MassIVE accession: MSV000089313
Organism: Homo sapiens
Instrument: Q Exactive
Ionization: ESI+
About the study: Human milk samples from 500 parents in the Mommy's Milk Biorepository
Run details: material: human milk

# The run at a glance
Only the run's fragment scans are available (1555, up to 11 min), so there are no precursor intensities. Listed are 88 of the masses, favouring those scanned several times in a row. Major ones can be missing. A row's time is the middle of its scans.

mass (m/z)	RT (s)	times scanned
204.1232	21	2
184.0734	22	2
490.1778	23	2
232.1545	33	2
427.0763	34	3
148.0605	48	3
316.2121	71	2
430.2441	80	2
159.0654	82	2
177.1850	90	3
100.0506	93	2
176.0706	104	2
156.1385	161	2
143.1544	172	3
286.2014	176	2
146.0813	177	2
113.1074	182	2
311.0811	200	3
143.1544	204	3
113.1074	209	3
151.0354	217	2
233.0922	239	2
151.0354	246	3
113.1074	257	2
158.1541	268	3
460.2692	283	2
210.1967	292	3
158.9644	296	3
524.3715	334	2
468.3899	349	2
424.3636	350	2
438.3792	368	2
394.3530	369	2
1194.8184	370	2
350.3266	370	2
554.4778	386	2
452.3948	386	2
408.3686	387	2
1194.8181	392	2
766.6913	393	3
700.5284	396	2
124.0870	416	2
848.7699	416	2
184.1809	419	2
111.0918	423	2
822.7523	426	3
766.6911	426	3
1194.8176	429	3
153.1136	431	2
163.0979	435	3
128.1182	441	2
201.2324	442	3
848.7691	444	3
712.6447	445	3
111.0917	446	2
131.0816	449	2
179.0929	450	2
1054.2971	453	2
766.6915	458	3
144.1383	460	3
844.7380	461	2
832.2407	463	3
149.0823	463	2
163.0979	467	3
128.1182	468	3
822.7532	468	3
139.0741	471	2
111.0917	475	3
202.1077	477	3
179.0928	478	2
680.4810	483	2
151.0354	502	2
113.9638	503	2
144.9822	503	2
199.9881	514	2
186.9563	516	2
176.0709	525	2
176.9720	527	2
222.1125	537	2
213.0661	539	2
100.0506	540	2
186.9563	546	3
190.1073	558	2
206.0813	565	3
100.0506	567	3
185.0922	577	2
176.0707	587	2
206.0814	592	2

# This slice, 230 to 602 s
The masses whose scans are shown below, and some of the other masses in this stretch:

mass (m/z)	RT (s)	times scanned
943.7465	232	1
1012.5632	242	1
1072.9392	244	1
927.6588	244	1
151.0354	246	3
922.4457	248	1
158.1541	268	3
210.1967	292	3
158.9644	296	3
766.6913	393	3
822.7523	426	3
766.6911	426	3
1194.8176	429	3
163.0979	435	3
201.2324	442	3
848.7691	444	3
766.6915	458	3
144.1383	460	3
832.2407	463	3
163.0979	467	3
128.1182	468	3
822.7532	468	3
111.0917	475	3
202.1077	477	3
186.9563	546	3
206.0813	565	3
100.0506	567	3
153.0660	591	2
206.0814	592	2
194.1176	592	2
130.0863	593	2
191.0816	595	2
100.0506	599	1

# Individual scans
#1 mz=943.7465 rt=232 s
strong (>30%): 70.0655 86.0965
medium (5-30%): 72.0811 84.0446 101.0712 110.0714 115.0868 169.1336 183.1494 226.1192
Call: By mass alone: 169.1336 C9H17N2O+, 115.0868 C5H11N2O+, 110.0714 C5H8N3+, 101.0712 C4H9N2O+, 86.0965 C5H12N+, 84.0446 C4H6NO+, 72.0811 C4H10N+, 70.0655 C4H8N+. Often a marker: 86.0965 (leucine or isoleucine immonium), 84.0446 (glutamate or glutamine fragment), 70.0655 (proline immonium); isomers are possible. Formula: undetermined. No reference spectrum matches.

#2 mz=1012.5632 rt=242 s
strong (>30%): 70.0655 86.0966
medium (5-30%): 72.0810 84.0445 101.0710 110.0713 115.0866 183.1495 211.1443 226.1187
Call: By mass alone: 115.0866 C5H11N2O+, 110.0713 C5H8N3+, 101.0710 C4H9N2O+, 86.0966 C5H12N+, 84.0445 C4H6NO+, 72.0810 C4H10N+, 70.0655 C4H8N+. Often a marker: 86.0966 (leucine or isoleucine immonium), 84.0445 (glutamate or glutamine fragment), 70.0655 (proline immonium); isomers are possible. Formula: undetermined. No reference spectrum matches.

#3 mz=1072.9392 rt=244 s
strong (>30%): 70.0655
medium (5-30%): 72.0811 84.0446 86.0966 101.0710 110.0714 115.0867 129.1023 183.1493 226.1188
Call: By mass alone: 129.1023 C6H13N2O+, 115.0867 C5H11N2O+, 110.0714 C5H8N3+, 101.0710 C4H9N2O+, 86.0966 C5H12N+, 84.0446 C4H6NO+, 72.0811 C4H10N+, 70.0655 C4H8N+. Often a marker: 86.0966 (leucine or isoleucine immonium), 84.0446 (glutamate or glutamine fragment), 70.0655 (proline immonium); isomers are possible. Formula: undetermined. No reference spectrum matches.

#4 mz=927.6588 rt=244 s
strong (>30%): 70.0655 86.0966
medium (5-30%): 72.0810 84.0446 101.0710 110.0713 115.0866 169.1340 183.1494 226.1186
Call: By mass alone: 169.1340 C9H17N2O+, 115.0866 C5H11N2O+, 110.0713 C5H8N3+, 101.0710 C4H9N2O+, 86.0966 C5H12N+, 84.0446 C4H6NO+, 72.0810 C4H10N+, 70.0655 C4H8N+. Often a marker: 86.0966 (leucine or isoleucine immonium), 84.0446 (glutamate or glutamine fragment), 70.0655 (proline immonium); isomers are possible. Formula: undetermined. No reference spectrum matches.

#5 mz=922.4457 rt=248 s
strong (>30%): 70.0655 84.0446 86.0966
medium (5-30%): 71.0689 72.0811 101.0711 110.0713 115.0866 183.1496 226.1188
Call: By mass alone: 115.0866 C5H11N2O+, 110.0713 C5H8N3+, 101.0711 C4H9N2O+, 86.0966 C5H12N+, 84.0446 C4H6NO+, 72.0811 C4H10N+, 70.0655 C4H8N+. Often a marker: 86.0966 (leucine or isoleucine immonium), 84.0446 (glutamate or glutamine fragment), 70.0655 (proline immonium); isomers are possible. Formula: undetermined. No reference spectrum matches.

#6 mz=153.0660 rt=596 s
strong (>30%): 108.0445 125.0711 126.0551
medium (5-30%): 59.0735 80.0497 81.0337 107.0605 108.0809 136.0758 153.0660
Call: C7H9N2O2+; most likely C7H8N2O2 as [M+H]+. No structure assigned. (p = 0.85).
Assigned peaks: 80.0497 C5H6N+ (loss of C2H3NO2) | 81.0337 C5H5O+ (loss of C2H4N2O) | 107.0605 C6H7N2+ (loss of CH2O2) | 108.0445 C6H6NO+ (loss of CH3NO) | 125.0711 C6H9N2O+ (loss of CO) | 126.0551 C6H8NO2+ (loss of HCN) | 153.0660 precursor

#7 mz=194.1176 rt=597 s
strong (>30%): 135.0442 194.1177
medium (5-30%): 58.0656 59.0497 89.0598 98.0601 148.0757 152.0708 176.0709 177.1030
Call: Ion formula C11H16NO2+; adduct and structure open. (p = 0.99).
Structure candidates, most likely first: 16% (3-carboxyphenyl)methyl-trimethylazanium, C[N+](C)(C)Cc1cccc(C(=O)O)c1 as [M]+ | 15% (4-carboxyphenyl)methyl-trimethylazanium, C[N+](C)(C)Cc1ccc(C(=O)O)cc1 as [M]+ | 8% 1,3-Benzodioxolylbutanamine, CCC(N)Cc1ccc2c(c1)OCO2 as [M+H]+ | 3% C[N+](C)(C)Cc1ccc2c(c1)OCO2 as [M]+ (in silico) | 58% none of these
Assigned peaks: 58.0656 C3H8N+ (loss of C8H8O2) | 59.0497 C3H7O+ (loss of C8H9NO) | 98.0601 C5H8NO+ (loss of C6H8O) | 135.0442 C8H7O2+ (loss of C3H9N) | 148.0757 C9H10NO+ (loss of C2H6O) | 152.0708 C8H10NO2+ (loss of C3H6) | 194.1177 precursor

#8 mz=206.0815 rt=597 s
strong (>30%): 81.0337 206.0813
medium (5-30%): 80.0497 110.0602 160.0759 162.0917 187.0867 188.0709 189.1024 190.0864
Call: C11H12NO3+; most likely C11H11NO3 as [M+H]+. No structure assigned. (p = 0.73).
Assigned peaks: 80.0497 C5H6N+ (loss of C6H6O3) | 81.0337 C5H5O+ (loss of C6H7NO2) | 110.0602 C6H8NO+ (loss of C5H4O2) | 160.0759 C10H10NO+ (loss of CH2O2) | 162.0917 C10H12NO+ (loss of CO2) | 188.0709 C11H10NO2+ (loss of H2O) | 206.0813 precursor

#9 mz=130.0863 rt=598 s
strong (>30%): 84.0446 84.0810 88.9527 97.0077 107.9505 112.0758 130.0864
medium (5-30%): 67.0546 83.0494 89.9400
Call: Ion formula C6H12NO2+; adduct and structure open. (p = 1.00).
Assigned peaks: 67.0546 C5H7+ (loss of CH5NO2) | 83.0494 C5H7O+ (loss of CH5NO) | 84.0446 C4H6NO+ (loss of C2H6O) | 84.0810 C5H10N+ (loss of CH2O2) | 112.0758 C6H10NO+ (loss of H2O) | 130.0864 precursor

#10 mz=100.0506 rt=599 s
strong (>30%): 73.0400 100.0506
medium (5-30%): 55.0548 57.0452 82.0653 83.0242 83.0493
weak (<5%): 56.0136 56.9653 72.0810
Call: C3H6N3O+; most likely C3H5N3O as [M+H]+. No structure assigned. (p = 0.98).
Structure candidates for C3H5N3O [M+H]+, most likely first: 13% cyanomethylurea, N#CCNC(N)=O | 7% 5-amino-1H-imidazol-4-ol, Nc1[nH]cnc1O | 6% N=C1OC(=N)C1N (in silico) | 5% 4-amino-1,3-dihydroimidazol-2-one, Nc1c[nH]c(=O)[nH]1 | 5% 2,5-dihydro-1H-1,3,5-triazin-6-one, O=C1NC=NCN1 | 64% none of these
Assigned peaks: 56.0136 C2H2NO+ (loss of CH4N2) | 57.0452 C2H5N2+ (loss of HNCO) | 73.0400 C2H5N2O+ (loss of HCN) | 83.0242 C3H3N2O+ (loss of NH3) | 100.0506 precursor

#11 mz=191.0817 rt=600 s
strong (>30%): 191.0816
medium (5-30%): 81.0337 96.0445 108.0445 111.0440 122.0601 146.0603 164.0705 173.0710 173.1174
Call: Ion formula C10H11N2O2+; adduct and structure open. (p = 0.97).
Assigned peaks: 81.0337 C5H5O+ (loss of C5H6N2O) | 96.0445 C5H6NO+ (loss of C5H5NO) | 108.0445 C6H6NO+ (loss of C4H5NO) | 111.0440 C6H7O2+ (loss of C4H4N2) | 122.0601 C7H8NO+ (loss of C3H3NO) | 146.0603 C9H8NO+ (loss of CH3NO) | 164.0705 C9H10NO2+ (loss of HCN) | 173.0710 C10H9N2O+ (loss of H2O) | 191.0816 precursor

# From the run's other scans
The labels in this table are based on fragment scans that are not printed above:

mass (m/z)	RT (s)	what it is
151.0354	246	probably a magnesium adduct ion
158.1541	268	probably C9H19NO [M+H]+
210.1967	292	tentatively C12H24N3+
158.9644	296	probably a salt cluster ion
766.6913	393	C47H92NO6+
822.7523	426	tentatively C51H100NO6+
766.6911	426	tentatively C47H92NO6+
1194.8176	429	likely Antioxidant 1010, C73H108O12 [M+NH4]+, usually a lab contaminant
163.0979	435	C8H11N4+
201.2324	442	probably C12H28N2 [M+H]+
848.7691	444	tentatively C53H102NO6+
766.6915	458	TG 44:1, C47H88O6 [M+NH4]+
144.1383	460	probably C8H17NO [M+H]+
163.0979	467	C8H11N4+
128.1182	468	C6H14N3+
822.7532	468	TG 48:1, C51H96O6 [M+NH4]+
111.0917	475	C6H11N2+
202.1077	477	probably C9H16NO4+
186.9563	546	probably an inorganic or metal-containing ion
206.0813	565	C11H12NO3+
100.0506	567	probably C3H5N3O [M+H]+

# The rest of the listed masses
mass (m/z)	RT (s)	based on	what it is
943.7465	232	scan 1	unassigned
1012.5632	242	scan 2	unassigned
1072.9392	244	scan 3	unassigned
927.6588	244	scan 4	unassigned
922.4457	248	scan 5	unassigned
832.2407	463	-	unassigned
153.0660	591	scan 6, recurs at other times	probably C7H8N2O2 [M+H]+ (perhaps background, or a peak's tail)
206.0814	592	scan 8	probably C11H11NO3 [M+H]+
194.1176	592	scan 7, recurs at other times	C11H16NO2+ (perhaps background, or a peak's tail)
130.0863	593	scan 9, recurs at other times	C6H12NO2+ (perhaps background, or a peak's tail)
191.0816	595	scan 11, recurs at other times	C10H11N2O2+ (perhaps background, or a peak's tail)
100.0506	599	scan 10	probably C3H5N3O [M+H]+